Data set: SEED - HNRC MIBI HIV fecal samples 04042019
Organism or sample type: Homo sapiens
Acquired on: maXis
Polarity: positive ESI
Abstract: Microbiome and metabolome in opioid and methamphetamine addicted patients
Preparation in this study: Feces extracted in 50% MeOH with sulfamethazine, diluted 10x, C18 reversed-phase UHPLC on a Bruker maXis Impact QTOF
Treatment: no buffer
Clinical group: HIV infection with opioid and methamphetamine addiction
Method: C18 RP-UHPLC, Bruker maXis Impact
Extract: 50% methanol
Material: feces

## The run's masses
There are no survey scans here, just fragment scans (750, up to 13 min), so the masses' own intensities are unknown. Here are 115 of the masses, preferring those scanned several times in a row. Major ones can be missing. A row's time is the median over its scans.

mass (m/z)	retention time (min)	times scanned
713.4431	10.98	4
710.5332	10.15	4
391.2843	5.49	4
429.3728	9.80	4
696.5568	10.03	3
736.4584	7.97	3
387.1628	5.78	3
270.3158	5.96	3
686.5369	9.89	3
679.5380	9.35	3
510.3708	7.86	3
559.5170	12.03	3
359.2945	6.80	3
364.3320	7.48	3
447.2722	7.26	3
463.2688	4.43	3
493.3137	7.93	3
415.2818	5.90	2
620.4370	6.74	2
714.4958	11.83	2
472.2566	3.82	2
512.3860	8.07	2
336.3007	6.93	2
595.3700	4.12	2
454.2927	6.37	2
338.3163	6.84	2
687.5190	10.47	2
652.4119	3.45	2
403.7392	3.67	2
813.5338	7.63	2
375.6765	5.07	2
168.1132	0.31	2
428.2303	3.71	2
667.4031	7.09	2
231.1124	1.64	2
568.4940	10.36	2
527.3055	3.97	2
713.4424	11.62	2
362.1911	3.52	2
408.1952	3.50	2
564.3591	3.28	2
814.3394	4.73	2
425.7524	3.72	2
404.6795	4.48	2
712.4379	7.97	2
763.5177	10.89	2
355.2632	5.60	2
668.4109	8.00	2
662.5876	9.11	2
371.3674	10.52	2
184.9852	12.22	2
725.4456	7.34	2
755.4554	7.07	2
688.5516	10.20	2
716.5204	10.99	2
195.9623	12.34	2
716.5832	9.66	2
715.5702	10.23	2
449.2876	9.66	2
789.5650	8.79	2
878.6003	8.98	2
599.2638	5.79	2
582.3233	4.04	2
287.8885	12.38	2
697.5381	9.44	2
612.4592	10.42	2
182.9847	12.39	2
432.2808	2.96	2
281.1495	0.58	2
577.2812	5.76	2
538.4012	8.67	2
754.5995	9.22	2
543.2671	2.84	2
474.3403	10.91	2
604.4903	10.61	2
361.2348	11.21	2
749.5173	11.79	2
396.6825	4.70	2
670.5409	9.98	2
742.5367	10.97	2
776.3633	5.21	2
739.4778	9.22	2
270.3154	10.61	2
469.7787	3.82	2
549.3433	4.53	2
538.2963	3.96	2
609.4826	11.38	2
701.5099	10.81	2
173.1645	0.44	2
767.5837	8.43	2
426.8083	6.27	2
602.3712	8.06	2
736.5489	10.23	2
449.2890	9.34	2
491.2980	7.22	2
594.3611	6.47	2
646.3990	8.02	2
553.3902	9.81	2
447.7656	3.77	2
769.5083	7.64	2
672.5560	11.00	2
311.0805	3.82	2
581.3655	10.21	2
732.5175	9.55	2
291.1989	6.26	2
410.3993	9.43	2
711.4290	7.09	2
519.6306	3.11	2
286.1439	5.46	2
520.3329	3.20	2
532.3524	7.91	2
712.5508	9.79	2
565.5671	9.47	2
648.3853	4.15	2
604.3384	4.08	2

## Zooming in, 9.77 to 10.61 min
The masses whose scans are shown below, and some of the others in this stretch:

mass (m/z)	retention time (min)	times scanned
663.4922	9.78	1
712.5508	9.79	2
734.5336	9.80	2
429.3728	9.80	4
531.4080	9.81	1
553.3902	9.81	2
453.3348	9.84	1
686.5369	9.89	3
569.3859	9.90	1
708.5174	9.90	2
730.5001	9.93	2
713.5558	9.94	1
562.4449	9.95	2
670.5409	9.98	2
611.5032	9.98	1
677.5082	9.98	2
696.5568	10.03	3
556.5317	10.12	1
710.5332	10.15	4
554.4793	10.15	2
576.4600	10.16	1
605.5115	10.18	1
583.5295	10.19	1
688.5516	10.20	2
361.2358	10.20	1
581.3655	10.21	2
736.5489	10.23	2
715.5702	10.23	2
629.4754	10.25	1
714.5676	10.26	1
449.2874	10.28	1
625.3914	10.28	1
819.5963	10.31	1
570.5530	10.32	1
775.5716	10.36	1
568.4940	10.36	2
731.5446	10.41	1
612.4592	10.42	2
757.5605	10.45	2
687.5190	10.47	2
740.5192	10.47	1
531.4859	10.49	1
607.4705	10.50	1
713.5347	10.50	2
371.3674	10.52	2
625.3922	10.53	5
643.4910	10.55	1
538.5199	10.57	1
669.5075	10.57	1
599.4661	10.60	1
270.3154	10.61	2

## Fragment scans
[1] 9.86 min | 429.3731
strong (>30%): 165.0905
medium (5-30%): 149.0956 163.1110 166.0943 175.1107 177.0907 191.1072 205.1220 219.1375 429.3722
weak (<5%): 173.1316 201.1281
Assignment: Assigned product ions: 205.1220 C13H17O2+, 177.0907 C11H13O2+, 165.0905 C10H13O2+, 163.1110 C11H15O+. Ion formula C29H49O2+; adduct and structure open. Class: Prenol lipids.
Possible structures for C29H48O2 [M+H]+ (probability): Cc1c(C)c2c(c(C)c1O)CCC(C)(C=CCC(C)CCCC(C)CCCC(C)C)O2: 0.26 | none of these: 0.74

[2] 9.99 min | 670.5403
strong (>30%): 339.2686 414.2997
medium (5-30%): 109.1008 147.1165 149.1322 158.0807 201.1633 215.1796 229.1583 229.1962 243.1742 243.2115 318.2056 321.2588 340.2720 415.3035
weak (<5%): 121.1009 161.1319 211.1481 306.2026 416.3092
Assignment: Fragment formulas: 414.2997 C26H40NO3+, 215.1796 C16H23+, 201.1633 C15H21+. [M+H-H2O]+ of C42H73NO6; a weak lead is CCCCCCCCCCCCCCCC(=O)OC1CCC2(C)C(CCC3C2CC(O)C2(C)C(C(C)CCC(=O)NCC(=O)O)CCC32)C1 or something close to it.

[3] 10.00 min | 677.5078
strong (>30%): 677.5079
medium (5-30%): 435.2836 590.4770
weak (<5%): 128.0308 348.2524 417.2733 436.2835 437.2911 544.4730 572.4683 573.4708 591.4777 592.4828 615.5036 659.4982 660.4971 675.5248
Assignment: Ion C37H70N2NaO7+, likely [M+Na]+ of C37H70N2O7; structure open.

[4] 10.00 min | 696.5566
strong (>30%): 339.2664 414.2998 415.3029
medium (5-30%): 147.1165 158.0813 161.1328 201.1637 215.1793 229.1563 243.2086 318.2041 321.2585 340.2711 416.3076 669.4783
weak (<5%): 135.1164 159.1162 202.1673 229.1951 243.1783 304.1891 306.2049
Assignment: Peaks explained: 414.2998 C26H40NO3+, 339.2664 C24H35O+. Tentative composition C44H74NO5+.

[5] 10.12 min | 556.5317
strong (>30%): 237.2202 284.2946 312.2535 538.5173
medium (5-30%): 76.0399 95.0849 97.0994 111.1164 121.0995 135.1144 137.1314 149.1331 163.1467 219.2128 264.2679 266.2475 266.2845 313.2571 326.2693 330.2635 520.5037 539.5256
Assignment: Peaks explained: 538.5173 C34H68NO3+, 284.2946 C18H38NO+, 237.2202 C16H29O+. Tentative composition C34H70NO4+.

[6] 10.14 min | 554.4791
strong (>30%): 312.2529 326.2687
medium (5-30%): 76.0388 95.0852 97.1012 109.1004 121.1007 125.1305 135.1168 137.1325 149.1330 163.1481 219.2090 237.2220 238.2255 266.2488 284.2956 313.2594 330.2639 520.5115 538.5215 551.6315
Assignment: Assigned product ions: 326.2687 C19H36NO3+, 312.2529 C18H34NO3+. [M+H]+ of C33H63NO5; a weak lead is CC(C)CCCCCCCCCCCC(=O)OC(CCCCCCCCCCC(C)C)CC(=O)NCC(=O)O or something close to it. Class: Carboxylic acids and derivatives.
Possible structures for C33H63NO5 [M+H]+ (probability): CC(C)CCCCCCCCCCCC(=O)OC(CCCCCCCCCCC(C)C)CC(=O)NCC(=O)O: 0.10 | Topostin B-553, CCCCCCCCCCCCCC(CC(=O)NCC(=O)O)OC(=O)CCCCCCCCCCCC(C)C: 0.08 | none of these: 0.82

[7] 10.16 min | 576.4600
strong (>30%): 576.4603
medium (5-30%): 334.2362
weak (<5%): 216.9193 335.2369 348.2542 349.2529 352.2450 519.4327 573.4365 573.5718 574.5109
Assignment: Elutes with scan 6, and the two masses fit one molecule, C33H63NO5, as [M+H]+ there and [M+Na]+ here. The ion is then C33H63NNaO5+.

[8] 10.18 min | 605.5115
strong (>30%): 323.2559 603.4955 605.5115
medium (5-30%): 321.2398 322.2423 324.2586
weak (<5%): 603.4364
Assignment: Ion C36H70NaO5+, likely [M+Na]+ of C36H70O5; structure open. Class: Fatty Acyls. Another ion of the same compound would help confirm this.

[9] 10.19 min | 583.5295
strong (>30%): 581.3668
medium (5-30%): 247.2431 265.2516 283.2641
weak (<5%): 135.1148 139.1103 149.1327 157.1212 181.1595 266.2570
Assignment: Elutes with scan 8, and the two masses fit one molecule, C36H70O5, as [M+Na]+ there and [M+H]+ here. That would make the ion C36H71O5+.

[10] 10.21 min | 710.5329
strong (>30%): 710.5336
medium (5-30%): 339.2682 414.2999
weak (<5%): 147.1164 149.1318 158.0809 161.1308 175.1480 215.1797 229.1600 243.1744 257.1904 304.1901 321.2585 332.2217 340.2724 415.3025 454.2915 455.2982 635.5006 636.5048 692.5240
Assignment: Ion C42H73NNaO6+, likely [M+Na]+ of C42H73NO6; structure open. Class: Steroids and steroid derivatives. Another ion of the same compound would help confirm this.

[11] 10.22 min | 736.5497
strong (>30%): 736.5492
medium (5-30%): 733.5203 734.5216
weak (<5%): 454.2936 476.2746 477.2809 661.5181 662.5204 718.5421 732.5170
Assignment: Tentative composition C44H75NNaO6+. A better scan would help confirm this.

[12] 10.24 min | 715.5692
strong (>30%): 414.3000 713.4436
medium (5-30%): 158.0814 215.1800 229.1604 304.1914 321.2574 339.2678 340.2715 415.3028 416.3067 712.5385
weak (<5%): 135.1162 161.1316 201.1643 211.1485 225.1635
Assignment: Ion C44H76NO6+, likely [M+H]+ of C44H75NO6; structure open. Class: Steroids and steroid derivatives. The selected precursor is its M+1 isotope peak.

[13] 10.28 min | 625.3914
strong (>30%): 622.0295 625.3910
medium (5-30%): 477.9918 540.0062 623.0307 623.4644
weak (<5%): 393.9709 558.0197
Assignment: Tentative composition C32H58NaO10+. Another ion of the same compound would help confirm this. Some main peaks are unassigned, so the spectrum may be mixed.

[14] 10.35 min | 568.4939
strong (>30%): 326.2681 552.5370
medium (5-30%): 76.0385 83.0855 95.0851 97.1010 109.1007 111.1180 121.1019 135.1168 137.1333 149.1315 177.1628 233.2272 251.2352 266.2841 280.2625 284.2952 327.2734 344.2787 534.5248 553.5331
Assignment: Assigned ions: 326.2681 C19H36NO3+, 251.2352 C17H31O+. Ion C34H66NO5+, likely [M+H]+ of C34H65NO5; structure open. Class: Carboxylic acids and derivatives.
Possible structures for C34H65NO5 [M+H]+ (probability): CC(C)CCCCCCCCCCCC(=O)OC(CCCCCCCCCCCC(C)C)CC(=O)NCC(=O)O: 0.43 | none of these: 0.57

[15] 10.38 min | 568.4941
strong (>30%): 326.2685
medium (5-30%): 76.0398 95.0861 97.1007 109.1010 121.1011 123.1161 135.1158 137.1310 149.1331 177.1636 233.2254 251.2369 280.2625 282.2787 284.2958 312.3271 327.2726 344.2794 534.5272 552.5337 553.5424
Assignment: Peaks explained: 344.2794 C19H38NO4+, 326.2685 C19H36NO3+, 251.2369 C17H31O+, 135.1158 C10H15+. [M+H]+ of C34H65NO5; a weak lead is CC(C)CCCCCCCCCCCC(=O)OC(CCCCCCCCCCCC(C)C)CC(=O)NCC(=O)O or something close to it. Class: Carboxylic acids and derivatives.

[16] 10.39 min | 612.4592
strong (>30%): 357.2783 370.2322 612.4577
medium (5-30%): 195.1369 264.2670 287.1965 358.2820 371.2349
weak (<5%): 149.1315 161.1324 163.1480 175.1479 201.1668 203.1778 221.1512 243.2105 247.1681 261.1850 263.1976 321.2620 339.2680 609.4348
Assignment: Elutes with scan 15, and the two masses fit one molecule, C34H65NO5, as [M+H]+ there and [M+2Na-H]+ here. Without that clue: Fragments with one fitting formula: 163.1480 C12H19+, 161.1324 C12H17+, 149.1315 C11H17+. Formula: undetermined. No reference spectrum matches.

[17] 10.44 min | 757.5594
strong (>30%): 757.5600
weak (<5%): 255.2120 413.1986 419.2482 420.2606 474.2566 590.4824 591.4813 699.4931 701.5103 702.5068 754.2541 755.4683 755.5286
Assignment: Tentative composition C44H78NaO8+. Another ion of the same compound would help confirm this.

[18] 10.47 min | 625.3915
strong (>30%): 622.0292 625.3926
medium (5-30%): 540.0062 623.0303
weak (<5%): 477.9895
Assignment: Ion formula C32H58NaO10+; adduct and structure open. Another ion of the same compound would help confirm this. Some main peaks are unassigned, so the spectrum may be mixed.

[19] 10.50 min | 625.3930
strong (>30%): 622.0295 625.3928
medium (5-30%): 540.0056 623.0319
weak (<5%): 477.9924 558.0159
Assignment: Ion formula C32H58NaO10+; adduct and structure open. Another ion of the same compound would help confirm this. Some main peaks are unassigned, so the spectrum may be mixed.

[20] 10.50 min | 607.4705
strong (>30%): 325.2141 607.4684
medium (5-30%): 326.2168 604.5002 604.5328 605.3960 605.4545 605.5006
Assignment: [M+Na]+ of C38H64O4; a weak lead is CCC=CCC=CCC=CCC=CCC=CCCCC(=O)OC(CCCCCCCCC)CCCCCCCC(=O)O or something close to it.
Possible structures for C38H64O4 [M+Na]+ (probability): CCC=CCC=CCC=CCC=CCC=CCCCC(=O)OC(CCCCCCCCC)CCCCCCCC(=O)O: 0.10 | CCC=CCC=CCC=CCC=CCC=CCCCC(=O)OC(CCCCCC)CCCCCCCCCCC(=O)O: 0.07 | CCC=CCC=CCC=CCC=CCC=CCCCC(=O)OC(CCCCCCCC)CCCCCCCCC(=O)O: 0.05 | CCC=CCC=CCC=CCC=CCC=CCCCC(=O)OC(CCCCCCCCCC)CCCCCCC(=O)O: 0.04 | CCC=CCC=CCC=CCC=CCC=CCCCC(=O)OC(CCCCCCCCCCC)CCCCCC(=O)O: 0.04 | none of these: 0.70

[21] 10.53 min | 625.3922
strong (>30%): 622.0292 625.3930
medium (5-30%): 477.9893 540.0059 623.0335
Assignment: Ion formula C32H58NaO10+; adduct and structure open. Another ion of the same compound would help confirm this. Some main peaks are unassigned, so the spectrum may be mixed.

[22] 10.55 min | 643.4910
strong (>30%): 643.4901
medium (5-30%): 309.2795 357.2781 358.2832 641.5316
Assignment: Tentative composition C38H68NaO6+. A better scan would help confirm this.

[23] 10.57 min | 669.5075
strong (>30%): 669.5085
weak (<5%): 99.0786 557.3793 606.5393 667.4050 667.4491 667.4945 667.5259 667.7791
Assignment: Likely inorganic or metal-containing ion. A better scan would help confirm this.

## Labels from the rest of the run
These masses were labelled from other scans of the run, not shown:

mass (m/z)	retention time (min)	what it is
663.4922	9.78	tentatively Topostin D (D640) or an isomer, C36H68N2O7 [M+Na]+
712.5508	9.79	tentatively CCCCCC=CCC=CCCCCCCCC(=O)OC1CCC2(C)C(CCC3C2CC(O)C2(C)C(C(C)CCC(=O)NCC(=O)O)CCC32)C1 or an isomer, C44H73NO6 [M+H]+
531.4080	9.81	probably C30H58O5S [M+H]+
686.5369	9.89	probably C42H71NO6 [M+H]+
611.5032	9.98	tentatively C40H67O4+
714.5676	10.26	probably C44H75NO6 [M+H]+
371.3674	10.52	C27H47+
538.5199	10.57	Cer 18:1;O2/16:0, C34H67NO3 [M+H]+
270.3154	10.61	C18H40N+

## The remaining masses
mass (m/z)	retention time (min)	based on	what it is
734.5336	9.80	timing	probably [M+Na]+ of the molecule that gives 712.5508 (C44H73NO6)
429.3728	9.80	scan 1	C29H49O2+
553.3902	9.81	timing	probably [M+Na]+ of the molecule that gives 531.4080 (C30H58O5S)
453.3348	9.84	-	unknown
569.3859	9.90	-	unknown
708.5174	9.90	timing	probably [M+Na]+ of the molecule that gives 686.5369 (C42H71NO6)
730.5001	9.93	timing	probably [M+2Na-H]+ of the molecule that gives 686.5369 (C42H71NO6)
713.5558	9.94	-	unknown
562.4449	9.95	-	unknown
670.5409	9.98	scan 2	tentatively CCCCCCCCCCCCCCCC(=O)OC1CCC2(C)C(CCC3C2CC(O)C2(C)C(C(C)CCC(=O)NCC(=O)O)CCC32)C1 or an isomer, C42H73NO6 [M+H-H2O]+
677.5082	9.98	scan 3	probably C37H70N2O7 [M+Na]+
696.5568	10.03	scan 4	tentatively C44H74NO5+
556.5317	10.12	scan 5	tentatively C34H70NO4+
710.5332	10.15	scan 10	probably C42H73NO6 [M+Na]+
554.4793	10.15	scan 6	tentatively CC(C)CCCCCCCCCCCC(=O)OC(CCCCCCCCCCC(C)C)CC(=O)NCC(=O)O or an isomer, C33H63NO5 [M+H]+
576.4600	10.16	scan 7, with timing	probably [M+Na]+ of the molecule that gives 554.4793 (C33H63NO5)
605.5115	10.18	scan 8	probably C36H70O5 [M+Na]+
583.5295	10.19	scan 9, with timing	probably [M+H]+ of the molecule that gives 605.5115 (C36H70O5)
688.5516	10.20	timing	probably [M+H]+ of the molecule that gives 710.5332 (C42H73NO6)
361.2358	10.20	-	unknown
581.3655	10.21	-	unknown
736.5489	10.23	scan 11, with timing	probably [M+Na]+ of the molecule that gives 714.5676 (C44H75NO6)
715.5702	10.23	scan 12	perhaps an isotope peak of C44H76NO6+
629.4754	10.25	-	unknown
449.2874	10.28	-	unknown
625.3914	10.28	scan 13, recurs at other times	tentatively C32H58NaO10+ (the spectrum may be mixed) (perhaps background, or a peak's tail)
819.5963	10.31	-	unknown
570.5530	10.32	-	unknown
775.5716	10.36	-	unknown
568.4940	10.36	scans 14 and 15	tentatively CC(C)CCCCCCCCCCCC(=O)OC(CCCCCCCCCCCC(C)C)CC(=O)NCC(=O)O or an isomer, C34H65NO5 [M+H]+
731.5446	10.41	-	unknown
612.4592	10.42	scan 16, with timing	probably [M+2Na-H]+ of the molecule that gives 568.4940 (C34H65NO5)
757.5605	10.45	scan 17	tentatively C44H78NaO8+
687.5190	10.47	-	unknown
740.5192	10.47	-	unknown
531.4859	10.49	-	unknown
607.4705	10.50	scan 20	tentatively CCC=CCC=CCC=CCC=CCC=CCCCC(=O)OC(CCCCCCCCC)CCCCCCCC(=O)O or an isomer, C38H64O4 [M+Na]+
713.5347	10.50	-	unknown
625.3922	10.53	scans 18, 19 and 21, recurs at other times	probably C32H58NaO10+ (the spectrum may be mixed) (perhaps background, or a peak's tail)
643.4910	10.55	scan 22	tentatively C38H68NaO6+
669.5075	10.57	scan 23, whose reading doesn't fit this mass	unknown
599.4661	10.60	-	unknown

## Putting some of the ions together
- At 9.79 min, 2 masses probably come from one molecule, tentatively CCCCCC=CCC=CCCCCCCCC(=O)OC1CCC2(C)C(CCC3C2CC(O)C2(C)C(C(C)CCC(=O)NCC(=O)O)CCC32)C1 or an isomer (C44H73NO6): 712.5508 [M+H]+ and 734.5336 [M+Na]+.
- At 9.81 min, 2 masses probably come from one molecule, C30H58O5S: 531.4080 [M+H]+ and 553.3902 [M+Na]+.
- At 9.89 min, 3 masses probably come from one molecule, C42H71NO6: 686.5369 [M+H]+, 708.5174 [M+Na]+ and 730.5001 [M+2Na-H]+.
- At 10.15 min, 2 masses probably come from one molecule, C42H73NO6: 710.5332 [M+Na]+ and 688.5516 [M+H]+.
- At 10.15 min, 2 masses probably come from one molecule, tentatively CC(C)CCCCCCCCCCCC(=O)OC(CCCCCCCCCCC(C)C)CC(=O)NCC(=O)O or an isomer (C33H63NO5): 554.4793 [M+H]+ and 576.4600 [M+Na]+.
- At 10.18 min, 2 masses probably come from one molecule, C36H70O5: 605.5115 [M+Na]+ and 583.5295 [M+H]+.
- At 10.26 min, 2 masses probably come from one molecule, C44H75NO6: 714.5676 [M+H]+ and 736.5489 [M+Na]+.
- At 10.36 min, 2 masses probably come from one molecule, tentatively CC(C)CCCCCCCCCCCC(=O)OC(CCCCCCCCCCCC(C)C)CC(=O)NCC(=O)O or an isomer (C34H65NO5): 568.4940 [M+H]+ and 612.4592 [M+2Na-H]+.